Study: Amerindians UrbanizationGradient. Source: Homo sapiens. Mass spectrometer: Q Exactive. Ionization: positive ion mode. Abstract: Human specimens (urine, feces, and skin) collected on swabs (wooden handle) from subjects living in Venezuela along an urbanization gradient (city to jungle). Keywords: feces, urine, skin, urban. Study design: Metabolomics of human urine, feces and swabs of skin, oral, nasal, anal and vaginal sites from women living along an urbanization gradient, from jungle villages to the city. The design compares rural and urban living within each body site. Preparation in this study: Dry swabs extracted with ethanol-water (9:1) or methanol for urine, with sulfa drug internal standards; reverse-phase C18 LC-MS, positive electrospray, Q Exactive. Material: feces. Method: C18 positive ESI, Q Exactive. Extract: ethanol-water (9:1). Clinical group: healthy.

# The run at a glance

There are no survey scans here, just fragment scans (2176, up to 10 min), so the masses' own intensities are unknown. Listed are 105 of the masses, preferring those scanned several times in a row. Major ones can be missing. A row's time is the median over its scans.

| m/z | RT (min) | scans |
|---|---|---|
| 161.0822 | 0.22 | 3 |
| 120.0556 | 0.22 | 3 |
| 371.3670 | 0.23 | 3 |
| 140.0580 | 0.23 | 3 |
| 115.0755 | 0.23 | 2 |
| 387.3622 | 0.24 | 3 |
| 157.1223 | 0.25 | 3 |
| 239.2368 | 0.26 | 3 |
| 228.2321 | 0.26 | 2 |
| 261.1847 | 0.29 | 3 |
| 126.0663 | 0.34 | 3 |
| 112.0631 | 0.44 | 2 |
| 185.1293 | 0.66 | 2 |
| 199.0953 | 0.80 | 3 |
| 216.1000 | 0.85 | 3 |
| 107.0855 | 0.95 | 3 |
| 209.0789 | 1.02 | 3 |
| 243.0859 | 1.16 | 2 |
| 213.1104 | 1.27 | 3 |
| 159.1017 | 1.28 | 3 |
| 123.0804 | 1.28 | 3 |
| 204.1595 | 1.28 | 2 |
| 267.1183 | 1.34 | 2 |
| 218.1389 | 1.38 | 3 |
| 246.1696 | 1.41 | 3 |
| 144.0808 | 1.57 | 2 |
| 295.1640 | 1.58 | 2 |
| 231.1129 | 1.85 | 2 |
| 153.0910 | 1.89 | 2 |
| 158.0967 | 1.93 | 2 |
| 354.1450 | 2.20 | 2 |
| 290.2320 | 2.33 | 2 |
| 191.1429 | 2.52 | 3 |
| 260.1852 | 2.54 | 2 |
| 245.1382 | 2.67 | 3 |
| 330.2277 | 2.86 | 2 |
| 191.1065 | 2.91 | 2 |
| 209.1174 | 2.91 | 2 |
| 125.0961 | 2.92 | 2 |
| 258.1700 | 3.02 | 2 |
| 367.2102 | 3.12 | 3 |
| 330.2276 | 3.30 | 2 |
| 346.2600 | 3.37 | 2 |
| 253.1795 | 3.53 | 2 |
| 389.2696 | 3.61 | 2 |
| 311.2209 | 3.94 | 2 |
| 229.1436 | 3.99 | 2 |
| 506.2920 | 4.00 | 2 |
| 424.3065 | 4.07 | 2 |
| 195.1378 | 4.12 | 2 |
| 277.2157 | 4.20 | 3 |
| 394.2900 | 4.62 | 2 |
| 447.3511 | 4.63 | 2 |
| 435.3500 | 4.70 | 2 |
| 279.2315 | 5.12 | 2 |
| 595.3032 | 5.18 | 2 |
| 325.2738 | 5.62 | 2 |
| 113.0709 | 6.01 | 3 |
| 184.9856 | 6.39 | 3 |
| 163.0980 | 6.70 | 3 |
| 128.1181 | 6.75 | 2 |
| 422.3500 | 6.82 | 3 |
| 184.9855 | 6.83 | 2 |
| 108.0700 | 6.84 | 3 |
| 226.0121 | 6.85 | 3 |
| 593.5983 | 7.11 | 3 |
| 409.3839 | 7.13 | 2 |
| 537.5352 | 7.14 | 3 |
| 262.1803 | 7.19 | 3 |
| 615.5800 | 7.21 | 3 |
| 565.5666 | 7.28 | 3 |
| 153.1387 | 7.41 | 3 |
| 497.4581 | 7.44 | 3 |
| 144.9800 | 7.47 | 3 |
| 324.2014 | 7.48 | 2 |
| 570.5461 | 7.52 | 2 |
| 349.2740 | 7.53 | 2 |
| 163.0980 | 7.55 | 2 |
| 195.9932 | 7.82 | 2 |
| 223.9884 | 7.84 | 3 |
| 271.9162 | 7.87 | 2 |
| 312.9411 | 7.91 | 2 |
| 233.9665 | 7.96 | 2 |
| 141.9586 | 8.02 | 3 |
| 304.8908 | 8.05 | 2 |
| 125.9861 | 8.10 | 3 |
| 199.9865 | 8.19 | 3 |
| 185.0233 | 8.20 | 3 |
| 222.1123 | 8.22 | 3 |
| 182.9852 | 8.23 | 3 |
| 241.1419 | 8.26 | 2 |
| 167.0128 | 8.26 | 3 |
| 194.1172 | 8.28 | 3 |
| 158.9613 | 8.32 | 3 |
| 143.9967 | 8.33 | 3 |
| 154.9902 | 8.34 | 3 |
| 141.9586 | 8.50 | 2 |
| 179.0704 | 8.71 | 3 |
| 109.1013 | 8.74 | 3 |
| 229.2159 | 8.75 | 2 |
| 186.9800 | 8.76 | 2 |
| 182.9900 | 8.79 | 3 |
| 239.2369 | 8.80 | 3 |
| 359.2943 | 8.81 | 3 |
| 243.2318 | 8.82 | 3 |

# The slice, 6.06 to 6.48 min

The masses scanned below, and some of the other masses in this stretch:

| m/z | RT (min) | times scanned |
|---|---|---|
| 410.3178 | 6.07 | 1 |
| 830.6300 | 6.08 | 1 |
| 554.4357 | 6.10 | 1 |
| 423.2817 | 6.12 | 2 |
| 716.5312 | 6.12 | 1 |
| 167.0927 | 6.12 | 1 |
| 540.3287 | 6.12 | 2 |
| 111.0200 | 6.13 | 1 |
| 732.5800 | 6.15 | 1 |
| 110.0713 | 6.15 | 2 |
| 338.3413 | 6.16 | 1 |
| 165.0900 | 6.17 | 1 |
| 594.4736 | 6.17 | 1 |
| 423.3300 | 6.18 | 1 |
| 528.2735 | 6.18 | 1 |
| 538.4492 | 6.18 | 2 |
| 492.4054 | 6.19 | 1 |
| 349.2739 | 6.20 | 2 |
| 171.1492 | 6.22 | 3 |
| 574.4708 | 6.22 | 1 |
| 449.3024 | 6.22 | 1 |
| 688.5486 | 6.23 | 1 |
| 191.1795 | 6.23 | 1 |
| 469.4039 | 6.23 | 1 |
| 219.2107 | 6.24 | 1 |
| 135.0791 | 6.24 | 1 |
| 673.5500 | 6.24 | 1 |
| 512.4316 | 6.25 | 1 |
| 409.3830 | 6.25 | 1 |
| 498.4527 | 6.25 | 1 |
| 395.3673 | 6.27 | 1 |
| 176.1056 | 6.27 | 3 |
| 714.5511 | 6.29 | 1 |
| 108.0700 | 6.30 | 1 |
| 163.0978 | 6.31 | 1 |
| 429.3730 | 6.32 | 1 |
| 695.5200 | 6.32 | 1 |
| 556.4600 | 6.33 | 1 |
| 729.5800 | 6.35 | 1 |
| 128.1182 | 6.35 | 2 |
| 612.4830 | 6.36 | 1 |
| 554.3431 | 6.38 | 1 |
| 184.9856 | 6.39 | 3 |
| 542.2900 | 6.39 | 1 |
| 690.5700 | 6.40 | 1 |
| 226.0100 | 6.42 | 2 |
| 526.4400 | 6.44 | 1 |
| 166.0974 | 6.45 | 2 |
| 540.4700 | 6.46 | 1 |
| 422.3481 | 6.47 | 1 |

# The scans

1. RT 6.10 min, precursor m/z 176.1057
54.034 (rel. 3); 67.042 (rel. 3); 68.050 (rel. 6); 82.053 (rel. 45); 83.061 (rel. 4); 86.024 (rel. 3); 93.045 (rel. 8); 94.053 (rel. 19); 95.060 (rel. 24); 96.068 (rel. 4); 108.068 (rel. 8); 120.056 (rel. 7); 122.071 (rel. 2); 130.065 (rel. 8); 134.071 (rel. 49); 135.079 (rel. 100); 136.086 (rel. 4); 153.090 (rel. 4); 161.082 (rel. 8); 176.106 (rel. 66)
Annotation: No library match. Formula: undetermined. By mass alone: 130.065 C9H8N+, 68.050 C4H6N+.

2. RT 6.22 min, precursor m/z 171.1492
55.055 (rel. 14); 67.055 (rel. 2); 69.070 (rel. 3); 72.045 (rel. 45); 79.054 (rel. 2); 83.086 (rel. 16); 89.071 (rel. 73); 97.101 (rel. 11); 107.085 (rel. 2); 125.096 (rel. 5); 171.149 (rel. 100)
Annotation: Likely formula C9H18N2O ([M+H]+, ion C9H19N2O+).
Peak formulas, by exact mass:
171.149: C9H19N2O+ (precursor)
97.101: C7H13+ (loss of C2H6N2O)
89.071: C3H9N2O+ (loss of C6H10)
83.086: C6H11+ (loss of C3H8N2O)
72.045: C3H6NO+ (loss of C6H13N)
55.055: C4H7+
Candidates for C9H18N2O [M+H]+, with the chance of each:
3-Cyclohexyl-1,1-dimethylurea, CN(C)C(=O)NC1CCCCC1 0.28
not listed 0.72

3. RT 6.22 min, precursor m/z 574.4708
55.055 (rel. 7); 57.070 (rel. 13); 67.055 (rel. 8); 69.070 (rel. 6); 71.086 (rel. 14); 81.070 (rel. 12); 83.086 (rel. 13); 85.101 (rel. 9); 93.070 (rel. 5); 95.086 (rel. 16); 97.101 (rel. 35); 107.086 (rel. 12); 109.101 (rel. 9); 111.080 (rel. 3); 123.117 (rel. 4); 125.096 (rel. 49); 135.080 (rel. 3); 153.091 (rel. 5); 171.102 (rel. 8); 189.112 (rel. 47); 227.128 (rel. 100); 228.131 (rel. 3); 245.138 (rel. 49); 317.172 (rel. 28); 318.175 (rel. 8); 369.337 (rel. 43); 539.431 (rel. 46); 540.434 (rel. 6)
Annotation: Tentative composition C32H64NO7+.
Peak formulas, by exact mass:
539.431: C32H59O6+ (loss of H2O + NH3)
369.337: C23H45O3+
245.138: C12H21O5+
227.128: C12H19O4+
189.112: C9H17O4+
171.102: C9H15O3+
153.091: C9H13O2+
123.117: C9H15+
109.101: C8H13+
107.086: C8H11+
97.101: C7H13+
95.086: C7H11+
93.070: C7H9+
85.101: C6H13+
83.086: C6H11+
81.070: C6H9+
71.086: C5H11+
69.070: C5H9+
67.055: C5H7+
57.070: C4H9+
55.055: C4H7+

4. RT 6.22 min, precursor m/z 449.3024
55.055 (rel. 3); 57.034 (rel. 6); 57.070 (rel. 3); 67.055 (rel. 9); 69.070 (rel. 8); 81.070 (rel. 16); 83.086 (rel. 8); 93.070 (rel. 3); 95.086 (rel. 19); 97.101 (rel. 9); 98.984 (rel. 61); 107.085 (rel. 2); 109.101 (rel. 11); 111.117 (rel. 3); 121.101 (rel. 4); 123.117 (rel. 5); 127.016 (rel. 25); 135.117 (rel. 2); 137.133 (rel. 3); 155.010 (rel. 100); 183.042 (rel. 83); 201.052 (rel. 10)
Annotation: A weak lead: LPA O-20:2, C23H45O6P, [M+H]+.
Peak formulas, by exact mass:
201.052: C5H14O6P+
183.042: C5H12O5P+
155.010: C3H8O5P+
127.016: C2H8O4P+
123.117: C9H15+
109.101: C8H13+
98.984: H4O4P+
97.101: C7H13+
95.086: C7H11+
83.086: C6H11+
81.070: C6H9+
69.070: C5H9+
67.055: C5H7+
57.034: C3H5O+

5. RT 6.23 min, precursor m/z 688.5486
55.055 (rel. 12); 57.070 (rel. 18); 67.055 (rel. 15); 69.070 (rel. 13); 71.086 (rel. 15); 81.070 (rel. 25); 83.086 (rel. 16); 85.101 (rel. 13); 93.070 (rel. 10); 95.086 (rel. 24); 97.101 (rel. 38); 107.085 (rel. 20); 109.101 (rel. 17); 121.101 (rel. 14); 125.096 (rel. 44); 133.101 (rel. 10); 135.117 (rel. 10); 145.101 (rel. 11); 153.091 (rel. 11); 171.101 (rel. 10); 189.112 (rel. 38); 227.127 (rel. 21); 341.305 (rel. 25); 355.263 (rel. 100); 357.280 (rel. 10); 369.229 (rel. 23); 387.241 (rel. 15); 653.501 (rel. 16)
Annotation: Likely formula C42H70O6 ([M+NH4]+, ion C42H74NO6+). A better scan would help confirm this.
Peak formulas, by exact mass:
387.241: C23H33NO4+•
369.229: C20H33O6+
357.280: C24H37O2+
355.263: C24H35O2+
341.305: C21H41O3+
227.127: C12H19O4+
189.112: C9H17O4+
171.101: C9H15O3+
153.091: C9H13O2+
145.101: C11H13+
109.101: C8H13+
107.085: C8H11+
97.101: C7H13+
95.086: C7H11+
93.070: C7H9+
85.101: C6H13+
83.086: C6H11+
81.070: C6H9+
71.086: C5H11+
69.070: C5H9+
67.055: C5H7+
57.070: C4H9+
55.055: C4H7+
Candidates for C42H70O6 [M+NH4]+, with the chance of each:
cholic acid-C18:2, CCCCCC=CCC=CCCCCCCCC(=O)OC1CCC2(C)C(C1)CC(O)C1C2CC(O)C2(C)C(C(C)CCC(=O)O)CCC12 0.20
not listed 0.80

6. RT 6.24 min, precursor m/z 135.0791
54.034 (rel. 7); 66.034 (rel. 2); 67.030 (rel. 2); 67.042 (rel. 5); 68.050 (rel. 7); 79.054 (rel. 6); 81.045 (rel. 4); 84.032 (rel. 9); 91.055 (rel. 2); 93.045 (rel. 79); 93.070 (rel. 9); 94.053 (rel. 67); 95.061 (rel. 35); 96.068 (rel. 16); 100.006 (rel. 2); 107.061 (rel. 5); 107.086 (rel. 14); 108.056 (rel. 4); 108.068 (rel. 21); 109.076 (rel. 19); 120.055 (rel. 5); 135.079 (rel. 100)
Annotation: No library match. Formula: undetermined. Neutral losses: HCN to 108.068. By mass alone: 107.086 C8H11+, 95.061 C5H7N2+, 93.070 C7H9+, 93.045 C5H5N2+, 81.045 C4H5N2+, 79.054 C6H7+, 68.050 C4H6N+.

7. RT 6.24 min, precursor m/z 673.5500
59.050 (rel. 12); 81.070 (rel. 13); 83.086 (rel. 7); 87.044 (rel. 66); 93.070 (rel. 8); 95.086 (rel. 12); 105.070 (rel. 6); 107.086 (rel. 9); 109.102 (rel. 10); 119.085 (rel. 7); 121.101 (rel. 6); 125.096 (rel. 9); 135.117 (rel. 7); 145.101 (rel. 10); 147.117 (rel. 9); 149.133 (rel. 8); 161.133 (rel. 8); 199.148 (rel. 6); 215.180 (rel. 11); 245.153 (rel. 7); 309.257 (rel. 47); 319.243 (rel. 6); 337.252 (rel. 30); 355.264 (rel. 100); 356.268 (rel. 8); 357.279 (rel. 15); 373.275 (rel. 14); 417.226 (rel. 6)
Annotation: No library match. Formula candidates: C41H73N2O5+ 0.11. By mass alone: 161.133 C12H17+, 149.133 C11H17+, 147.117 C11H15+, 145.101 C11H13+, 119.085 C9H11+, 109.102 C8H13+, 107.086 C8H11+, 105.070 C8H9+, 95.086 C7H11+, 93.070 C7H9+, 87.044 C4H7O2+, 83.086 C6H11+, 81.070 C6H9+, 59.050 C3H7O+.

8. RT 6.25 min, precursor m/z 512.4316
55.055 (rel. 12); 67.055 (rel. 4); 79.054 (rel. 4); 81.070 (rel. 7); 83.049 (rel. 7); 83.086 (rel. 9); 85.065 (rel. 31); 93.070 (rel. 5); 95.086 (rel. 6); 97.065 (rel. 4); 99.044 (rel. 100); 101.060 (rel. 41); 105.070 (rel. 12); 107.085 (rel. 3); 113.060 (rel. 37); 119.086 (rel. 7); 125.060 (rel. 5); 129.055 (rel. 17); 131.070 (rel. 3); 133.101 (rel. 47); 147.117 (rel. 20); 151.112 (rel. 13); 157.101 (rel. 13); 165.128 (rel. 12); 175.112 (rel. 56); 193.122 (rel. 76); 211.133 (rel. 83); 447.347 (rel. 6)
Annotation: Likely formula C30H54O5 ([M+NH4]+, ion C30H58NO5+).
Peak formulas, by exact mass:
211.133: C12H19O3+
193.122: C12H17O2+
175.112: C12H15O+
165.128: C11H17O+
157.101: C12H13+
151.112: C10H15O+
147.117: C11H15+
129.055: C6H9O3+
125.060: C7H9O2+
119.086: C9H11+
113.060: C6H9O2+
105.070: C8H9+
101.060: C5H9O2+
99.044: C5H7O2+
95.086: C7H11+
93.070: C7H9+
85.065: C5H9O+
83.086: C6H11+
83.049: C5H7O+
81.070: C6H9+
55.055: C4H7+

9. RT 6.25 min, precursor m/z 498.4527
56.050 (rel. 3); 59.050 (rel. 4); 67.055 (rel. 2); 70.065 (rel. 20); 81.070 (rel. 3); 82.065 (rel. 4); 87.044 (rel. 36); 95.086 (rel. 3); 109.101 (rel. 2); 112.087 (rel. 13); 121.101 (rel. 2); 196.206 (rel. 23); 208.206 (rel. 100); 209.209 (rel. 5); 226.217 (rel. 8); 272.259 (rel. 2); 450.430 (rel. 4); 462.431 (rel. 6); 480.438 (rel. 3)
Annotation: Composition C30H60NO4+; not identified further. A better scan would help confirm this.
Peak formulas, by exact mass:
462.431: C30H56NO2+ (loss of 2 H2O)
226.217: C14H28NO+
208.206: C14H26N+
196.206: C13H26N+
87.044: C4H7O2+
70.065: C4H8N+
59.050: C3H7O+

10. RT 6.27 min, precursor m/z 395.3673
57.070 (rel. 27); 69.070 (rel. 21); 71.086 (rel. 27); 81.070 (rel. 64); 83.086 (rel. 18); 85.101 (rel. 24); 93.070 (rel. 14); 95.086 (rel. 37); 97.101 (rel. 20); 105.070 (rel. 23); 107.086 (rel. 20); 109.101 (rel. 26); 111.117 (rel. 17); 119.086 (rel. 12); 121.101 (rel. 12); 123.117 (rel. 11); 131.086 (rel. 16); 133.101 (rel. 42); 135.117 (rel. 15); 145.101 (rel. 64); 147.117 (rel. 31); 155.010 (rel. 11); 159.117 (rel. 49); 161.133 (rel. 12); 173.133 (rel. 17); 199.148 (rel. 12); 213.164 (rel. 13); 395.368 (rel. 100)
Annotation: Likely formula C29H50O2 ([M+H-2H2O]+, ion C29H47+). Likely class: Steroids and steroid derivatives.
Peak formulas, by exact mass:
395.368: C29H47+ (precursor)
213.164: C16H21+
199.148: C15H19+
173.133: C13H17+
161.133: C12H17+
159.117: C12H15+
147.117: C11H15+
145.101: C11H13+
131.086: C10H11+
123.117: C9H15+
119.086: C9H11+
111.117: C8H15+
109.101: C8H13+
107.086: C8H11+
105.070: C8H9+
97.101: C7H13+
95.086: C7H11+
93.070: C7H9+
85.101: C6H13+
83.086: C6H11+
81.070: C6H9+
71.086: C5H11+
69.070: C5H9+
57.070: C4H9+

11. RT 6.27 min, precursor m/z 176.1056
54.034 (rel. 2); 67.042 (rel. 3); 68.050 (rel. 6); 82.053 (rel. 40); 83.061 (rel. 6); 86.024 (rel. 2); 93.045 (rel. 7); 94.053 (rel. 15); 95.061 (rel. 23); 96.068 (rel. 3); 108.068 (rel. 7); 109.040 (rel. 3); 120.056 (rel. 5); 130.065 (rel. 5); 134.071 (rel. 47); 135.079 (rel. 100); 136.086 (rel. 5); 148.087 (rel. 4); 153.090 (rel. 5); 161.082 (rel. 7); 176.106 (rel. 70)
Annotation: Tentative composition C11H14NO+. The call may need more than this one scan.

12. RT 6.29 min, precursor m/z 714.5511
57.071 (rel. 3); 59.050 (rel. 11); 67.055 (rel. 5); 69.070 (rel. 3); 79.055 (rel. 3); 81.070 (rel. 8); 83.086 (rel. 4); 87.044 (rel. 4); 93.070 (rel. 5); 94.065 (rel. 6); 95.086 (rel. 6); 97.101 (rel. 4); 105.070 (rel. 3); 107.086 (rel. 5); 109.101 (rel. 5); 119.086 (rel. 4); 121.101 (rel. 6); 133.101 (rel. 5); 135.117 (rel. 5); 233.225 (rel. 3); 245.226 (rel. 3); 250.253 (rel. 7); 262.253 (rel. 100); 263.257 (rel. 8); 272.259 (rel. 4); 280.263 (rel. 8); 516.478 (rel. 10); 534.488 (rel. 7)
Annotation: A weak lead: HexCer 34:2;O3, C40H75NO9, [M+H]+.
Peak formulas, by exact mass:
534.488: C34H64NO3+
516.478: C34H62NO2+
280.263: C18H34NO+
262.253: C18H32N+
250.253: C17H32N+
119.086: C9H11+
109.101: C8H13+
107.086: C8H11+
95.086: C7H11+
94.065: C6H8N+
93.070: C7H9+
81.070: C6H9+
67.055: C5H7+
59.050: C3H7O+

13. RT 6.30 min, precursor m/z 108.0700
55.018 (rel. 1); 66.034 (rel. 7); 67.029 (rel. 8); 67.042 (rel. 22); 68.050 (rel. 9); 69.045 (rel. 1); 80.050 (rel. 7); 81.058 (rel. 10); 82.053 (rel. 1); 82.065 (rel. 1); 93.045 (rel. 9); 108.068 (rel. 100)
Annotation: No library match. Formula: undetermined. By mass alone: 93.045 C5H5N2+, 80.050 C5H6N+, 68.050 C4H6N+, 67.029 C3H3N2+, 66.034 C4H4N+.

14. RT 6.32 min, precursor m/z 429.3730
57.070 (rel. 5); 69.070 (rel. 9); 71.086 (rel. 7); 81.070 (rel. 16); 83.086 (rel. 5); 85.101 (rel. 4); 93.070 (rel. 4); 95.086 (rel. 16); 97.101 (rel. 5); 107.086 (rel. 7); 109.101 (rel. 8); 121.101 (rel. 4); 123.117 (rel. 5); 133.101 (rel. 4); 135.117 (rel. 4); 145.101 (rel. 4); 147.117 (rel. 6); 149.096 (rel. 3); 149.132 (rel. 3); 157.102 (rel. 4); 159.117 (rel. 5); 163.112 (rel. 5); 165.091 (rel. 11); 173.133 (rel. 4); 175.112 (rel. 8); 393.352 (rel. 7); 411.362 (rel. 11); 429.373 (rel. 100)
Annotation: [M+H]+ of C29H48O2; a weak lead is CCC(CCC(C)C1CCC2C3C(=O)C=C4CC(O)CCC4(C)C3CCC12C)C(C)C or something close to it. Likely class: Steroids and steroid derivatives.
Peak formulas, by exact mass:
429.373: C29H49O2+ (precursor)
411.362: C29H47O+ (loss of H2O)
393.352: C29H45+ (loss of 2 H2O)
175.112: C12H15O+
173.133: C13H17+
165.091: C10H13O2+
163.112: C11H15O+
159.117: C12H15+
157.102: C12H13+
149.132: C11H17+
149.096: C10H13O+
147.117: C11H15+
145.101: C11H13+
123.117: C9H15+
109.101: C8H13+
107.086: C8H11+
97.101: C7H13+
95.086: C7H11+
93.070: C7H9+
85.101: C6H13+
83.086: C6H11+
81.070: C6H9+
71.086: C5H11+
69.070: C5H9+
57.070: C4H9+
Candidates for C29H48O2 [M+H]+, with the chance of each:
CCC(CCC(C)C1CCC2C3C(=O)C=C4CC(O)CCC4(C)C3CCC12C)C(C)C 0.39
Stigmastane-3,6-dione, CCC(CCC(C)C1CCC2C3CC(=O)C4CC(=O)CCC4(C)C3CCC12C)C(C)C 0.08
CCC(CCC(C)C1CCC2C3C(C=O)=C4CC(O)CCC4(C)C3CCC12C)C(C)C 0.04
CCC(CCC(C)C1CCC2C3C(=O)C(=O)C4CCCCC4(C)C3CCC12C)C(C)C 0.03
not listed 0.46

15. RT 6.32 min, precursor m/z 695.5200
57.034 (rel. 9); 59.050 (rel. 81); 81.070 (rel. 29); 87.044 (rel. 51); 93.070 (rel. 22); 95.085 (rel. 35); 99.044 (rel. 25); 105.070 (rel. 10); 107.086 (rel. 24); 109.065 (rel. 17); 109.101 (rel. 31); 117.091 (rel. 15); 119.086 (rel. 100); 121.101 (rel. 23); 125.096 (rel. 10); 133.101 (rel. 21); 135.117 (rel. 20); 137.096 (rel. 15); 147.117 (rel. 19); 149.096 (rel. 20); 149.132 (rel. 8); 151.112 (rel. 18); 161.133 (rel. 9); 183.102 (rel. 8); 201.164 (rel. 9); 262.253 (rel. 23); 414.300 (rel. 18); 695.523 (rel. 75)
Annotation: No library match. Formula candidates: C39H71N2O8+ 0.12. By mass alone: 161.133 C12H17+, 151.112 C10H15O+, 149.132 C11H17+, 147.117 C11H15+, 119.086 C9H11+, 109.101 C8H13+, 107.086 C8H11+, 105.070 C8H9+, 95.085 C7H11+, 93.070 C7H9+, 87.044 C4H7O2+, 81.070 C6H9+, 59.050 C3H7O+, 57.034 C3H5O+.

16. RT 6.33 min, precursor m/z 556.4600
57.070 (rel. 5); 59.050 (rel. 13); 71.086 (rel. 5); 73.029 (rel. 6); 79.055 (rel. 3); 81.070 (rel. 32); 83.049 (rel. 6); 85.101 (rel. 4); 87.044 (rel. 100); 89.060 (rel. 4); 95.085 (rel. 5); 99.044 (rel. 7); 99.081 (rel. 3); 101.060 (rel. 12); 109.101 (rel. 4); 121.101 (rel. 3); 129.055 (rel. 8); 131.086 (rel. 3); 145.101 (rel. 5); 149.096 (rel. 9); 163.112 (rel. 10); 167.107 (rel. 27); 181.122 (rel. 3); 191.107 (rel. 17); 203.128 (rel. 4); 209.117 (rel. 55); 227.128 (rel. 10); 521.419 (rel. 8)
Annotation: Likely formula C32H58O6 ([M+NH4]+, ion C32H62NO6+).
Peak formulas, by exact mass:
521.419: C32H57O5+ (loss of H2O + NH3)
227.128: C12H19O4+
209.117: C12H17O3+
191.107: C12H15O2+
167.107: C10H15O2+
163.112: C11H15O+
149.096: C10H13O+
145.101: C11H13+
129.055: C6H9O3+
101.060: C5H9O2+
99.044: C5H7O2+
95.085: C7H11+
87.044: C4H7O2+
83.049: C5H7O+
81.070: C6H9+
73.029: C3H5O2+
71.086: C5H11+
59.050: C3H7O+
57.070: C4H9+

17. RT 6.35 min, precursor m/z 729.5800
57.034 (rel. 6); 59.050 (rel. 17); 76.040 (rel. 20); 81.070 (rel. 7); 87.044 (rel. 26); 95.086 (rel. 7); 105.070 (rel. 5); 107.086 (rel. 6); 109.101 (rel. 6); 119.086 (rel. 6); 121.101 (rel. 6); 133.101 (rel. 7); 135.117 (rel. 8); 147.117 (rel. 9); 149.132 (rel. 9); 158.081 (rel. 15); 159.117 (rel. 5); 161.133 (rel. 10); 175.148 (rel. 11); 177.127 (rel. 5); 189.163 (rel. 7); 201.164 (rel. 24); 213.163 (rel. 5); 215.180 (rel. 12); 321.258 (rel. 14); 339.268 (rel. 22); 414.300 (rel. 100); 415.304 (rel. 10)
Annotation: Likely formula C44H73NO6 ([M+NH4]+, ion C44H77N2O6+).
Peak formulas, by exact mass:
414.300: C26H40NO3+
339.268: C24H35O+
321.258: C24H33+
215.180: C16H23+
213.163: C16H21+
201.164: C15H21+
189.163: C14H21+
177.127: C12H17O+
175.148: C13H19+
161.133: C12H17+
159.117: C12H15+
158.081: C7H12NO3+
149.132: C11H17+
147.117: C11H15+
119.086: C9H11+
109.101: C8H13+
107.086: C8H11+
105.070: C8H9+
95.086: C7H11+
87.044: C4H7O2+
81.070: C6H9+
76.040: C2H6NO2+
59.050: C3H7O+
57.034: C3H5O+
Candidates for C44H73NO6 [M+NH4]+, with the chance of each:
CCCCCC=CCC=CCCCCCCCC(=O)OC1CCC2(C)C(CCC3C2CC(O)C2(C)C(C(C)CCC(=O)NCC(=O)O)CCC32)C1 0.21
CCCCCC=CCC=CCCCCCCCC(=O)OC1CCC2(C)C(C1)CC(O)C1C2CCC2(C)C(C(C)CCC(=O)NCC(=O)O)CCC12 (in silico) 0.06
not listed 0.73

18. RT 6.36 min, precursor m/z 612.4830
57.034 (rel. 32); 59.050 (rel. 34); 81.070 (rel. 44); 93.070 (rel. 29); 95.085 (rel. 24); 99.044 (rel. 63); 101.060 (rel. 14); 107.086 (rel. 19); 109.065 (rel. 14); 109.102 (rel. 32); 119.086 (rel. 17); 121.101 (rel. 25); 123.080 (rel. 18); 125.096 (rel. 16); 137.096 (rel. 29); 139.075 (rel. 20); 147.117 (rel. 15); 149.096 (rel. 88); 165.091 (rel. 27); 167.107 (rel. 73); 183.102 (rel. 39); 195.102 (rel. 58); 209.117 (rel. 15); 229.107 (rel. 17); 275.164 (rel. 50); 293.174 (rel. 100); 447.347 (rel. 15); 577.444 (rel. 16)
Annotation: Tentative composition C35H66NO7+.
Peak formulas, by exact mass:
577.444: C35H61O6+ (loss of H2O + NH3)
293.174: C17H25O4+
275.164: C17H23O3+
229.107: C11H17O5+
209.117: C12H17O3+
195.102: C11H15O3+
183.102: C10H15O3+
167.107: C10H15O2+
165.091: C10H13O2+
149.096: C10H13O+
147.117: C11H15+
139.075: C8H11O2+
137.096: C9H13O+
123.080: C8H11O+
119.086: C9H11+
109.102: C8H13+
109.065: C7H9O+
107.086: C8H11+
101.060: C5H9O2+
99.044: C5H7O2+
95.085: C7H11+
93.070: C7H9+
81.070: C6H9+
59.050: C3H7O+
57.034: C3H5O+

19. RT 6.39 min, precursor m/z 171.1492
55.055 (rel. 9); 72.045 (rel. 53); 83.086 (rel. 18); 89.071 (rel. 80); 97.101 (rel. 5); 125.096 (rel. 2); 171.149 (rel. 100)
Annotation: Likely formula C9H18N2O ([M+H]+, ion C9H19N2O+).
Peak formulas, by exact mass:
171.149: C9H19N2O+ (precursor)
97.101: C7H13+ (loss of C2H6N2O)
89.071: C3H9N2O+ (loss of C6H10)
83.086: C6H11+ (loss of C3H8N2O)
72.045: C3H6NO+ (loss of C6H13N)
55.055: C4H7+
Candidates for C9H18N2O [M+H]+, with the chance of each:
3-Cyclohexyl-1,1-dimethylurea, CN(C)C(=O)NC1CCCCC1 0.28
not listed 0.72

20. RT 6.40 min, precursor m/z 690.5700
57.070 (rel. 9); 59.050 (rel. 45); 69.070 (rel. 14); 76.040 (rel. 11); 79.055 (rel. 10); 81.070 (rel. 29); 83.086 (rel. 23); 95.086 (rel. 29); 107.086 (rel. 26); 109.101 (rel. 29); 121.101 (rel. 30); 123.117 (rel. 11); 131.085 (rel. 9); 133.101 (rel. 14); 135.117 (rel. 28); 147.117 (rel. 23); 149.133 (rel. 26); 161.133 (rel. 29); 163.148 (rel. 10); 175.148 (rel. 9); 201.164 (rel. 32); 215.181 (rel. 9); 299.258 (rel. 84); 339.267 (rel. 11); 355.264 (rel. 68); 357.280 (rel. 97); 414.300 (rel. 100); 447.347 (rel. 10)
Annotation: [M+NH4]+ of C42H72O6; a weak lead is CCCCCCCCC=CCCCCCCCC(=O)OC1CCC2(C)C(C1)CC(O)C1C2CC(O)C2(C)C(C(C)CCC(=O)O)CCC12 or something close to it. A better scan would help confirm this.
Peak formulas, by exact mass:
447.347: C28H47O4+
357.280: C24H37O2+
355.264: C24H35O2+
339.267: C24H35O+
299.258: C18H35O3+
215.181: C16H23+
201.164: C15H21+
175.148: C13H19+
163.148: C12H19+
161.133: C12H17+
149.133: C11H17+
147.117: C11H15+
131.085: C10H11+
123.117: C9H15+
109.101: C8H13+
107.086: C8H11+
95.086: C7H11+
83.086: C6H11+
81.070: C6H9+
79.055: C6H7+
69.070: C5H9+
59.050: C3H7O+
57.070: C4H9+
Candidates for C42H72O6 [M+NH4]+, with the chance of each:
CCCCCCCCC=CCCCCCCCC(=O)OC1CCC2(C)C(C1)CC(O)C1C2CC(O)C2(C)C(C(C)CCC(=O)O)CCC12 0.15
not listed 0.85

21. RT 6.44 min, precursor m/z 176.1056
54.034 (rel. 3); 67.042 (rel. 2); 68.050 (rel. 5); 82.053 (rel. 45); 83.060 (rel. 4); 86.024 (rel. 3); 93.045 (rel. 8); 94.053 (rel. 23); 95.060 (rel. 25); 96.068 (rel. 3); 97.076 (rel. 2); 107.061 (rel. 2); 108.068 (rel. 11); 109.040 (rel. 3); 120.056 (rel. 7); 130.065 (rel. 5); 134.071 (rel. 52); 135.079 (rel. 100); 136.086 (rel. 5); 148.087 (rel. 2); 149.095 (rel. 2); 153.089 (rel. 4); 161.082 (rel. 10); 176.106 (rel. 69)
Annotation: Tentative composition C11H14NO+. The call may need more than this one scan.

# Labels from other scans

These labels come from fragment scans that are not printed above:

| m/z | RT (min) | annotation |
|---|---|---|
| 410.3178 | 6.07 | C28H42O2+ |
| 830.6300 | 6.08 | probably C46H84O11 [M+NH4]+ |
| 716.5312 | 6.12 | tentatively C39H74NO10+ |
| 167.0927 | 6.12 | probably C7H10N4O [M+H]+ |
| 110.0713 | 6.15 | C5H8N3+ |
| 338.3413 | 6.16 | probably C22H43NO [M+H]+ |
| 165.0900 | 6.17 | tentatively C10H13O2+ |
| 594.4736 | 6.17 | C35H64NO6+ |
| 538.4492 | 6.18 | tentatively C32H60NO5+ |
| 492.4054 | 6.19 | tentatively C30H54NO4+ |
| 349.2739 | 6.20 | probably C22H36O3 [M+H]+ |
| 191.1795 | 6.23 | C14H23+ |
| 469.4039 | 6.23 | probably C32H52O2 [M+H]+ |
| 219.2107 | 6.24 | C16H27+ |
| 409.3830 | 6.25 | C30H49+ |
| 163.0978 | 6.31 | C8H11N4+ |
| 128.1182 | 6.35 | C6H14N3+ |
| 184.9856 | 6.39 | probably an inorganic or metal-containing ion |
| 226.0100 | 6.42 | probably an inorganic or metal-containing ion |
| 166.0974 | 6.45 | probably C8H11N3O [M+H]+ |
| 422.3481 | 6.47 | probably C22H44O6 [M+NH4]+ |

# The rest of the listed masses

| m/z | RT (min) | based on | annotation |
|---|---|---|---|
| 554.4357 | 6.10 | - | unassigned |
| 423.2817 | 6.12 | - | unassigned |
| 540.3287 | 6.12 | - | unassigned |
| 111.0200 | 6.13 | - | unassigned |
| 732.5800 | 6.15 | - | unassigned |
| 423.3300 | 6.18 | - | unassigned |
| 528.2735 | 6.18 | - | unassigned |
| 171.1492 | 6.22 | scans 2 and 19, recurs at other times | probably C9H18N2O [M+H]+ (perhaps background, or a peak's tail) |
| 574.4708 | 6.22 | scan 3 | tentatively C32H64NO7+ |
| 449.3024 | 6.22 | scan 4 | tentatively LPA O-20:2, C23H45O6P [M+H]+ |
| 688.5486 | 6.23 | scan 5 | probably C42H70O6 [M+NH4]+ |
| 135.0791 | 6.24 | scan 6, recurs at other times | unassigned (perhaps background, or a peak's tail) |
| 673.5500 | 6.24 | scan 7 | unassigned |
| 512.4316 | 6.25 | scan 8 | probably C30H54O5 [M+NH4]+ |
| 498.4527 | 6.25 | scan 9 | probably C30H60NO4+ |
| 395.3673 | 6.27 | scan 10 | probably C29H50O2 [M+H-2H2O]+ |
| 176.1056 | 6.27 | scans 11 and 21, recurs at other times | tentatively C11H14NO+ (perhaps background, or a peak's tail) |
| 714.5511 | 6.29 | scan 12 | tentatively HexCer 34:2;O3, C40H75NO9 [M+H]+ |
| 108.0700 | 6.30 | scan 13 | unassigned |
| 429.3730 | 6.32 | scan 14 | tentatively CCC(CCC(C)C1CCC2C3C(=O)C=C4CC(O)CCC4(C)C3CCC12C)C(C)C or an isomer, C29H48O2 [M+H]+ |
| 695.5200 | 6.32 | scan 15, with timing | probably [M+Na]+ of the molecule that gives 690.5700 (C42H72O6) |
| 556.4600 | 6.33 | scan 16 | probably C32H58O6 [M+NH4]+ |
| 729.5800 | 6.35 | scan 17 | probably C44H73NO6 [M+NH4]+ |
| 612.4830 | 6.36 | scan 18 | tentatively C35H66NO7+ |
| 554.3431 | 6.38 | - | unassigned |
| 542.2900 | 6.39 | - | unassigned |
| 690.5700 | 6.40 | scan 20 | tentatively CCCCCCCCC=CCCCCCCCC(=O)OC1CCC2(C)C(C1)CC(O)C1C2CC(O)C2(C)C(C(C)CCC(=O)O)CCC12 or an isomer, C42H72O6 [M+NH4]+ |
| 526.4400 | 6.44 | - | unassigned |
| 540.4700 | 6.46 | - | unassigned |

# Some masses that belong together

- At 6.40 min, 2 masses probably come from one molecule, tentatively CCCCCCCCC=CCCCCCCCC(=O)OC1CCC2(C)C(C1)CC(O)C1C2CC(O)C2(C)C(C(C)CCC(=O)O)CCC12 or an isomer (C42H72O6): 690.5700 [M+NH4]+ and 695.5200 [M+Na]+.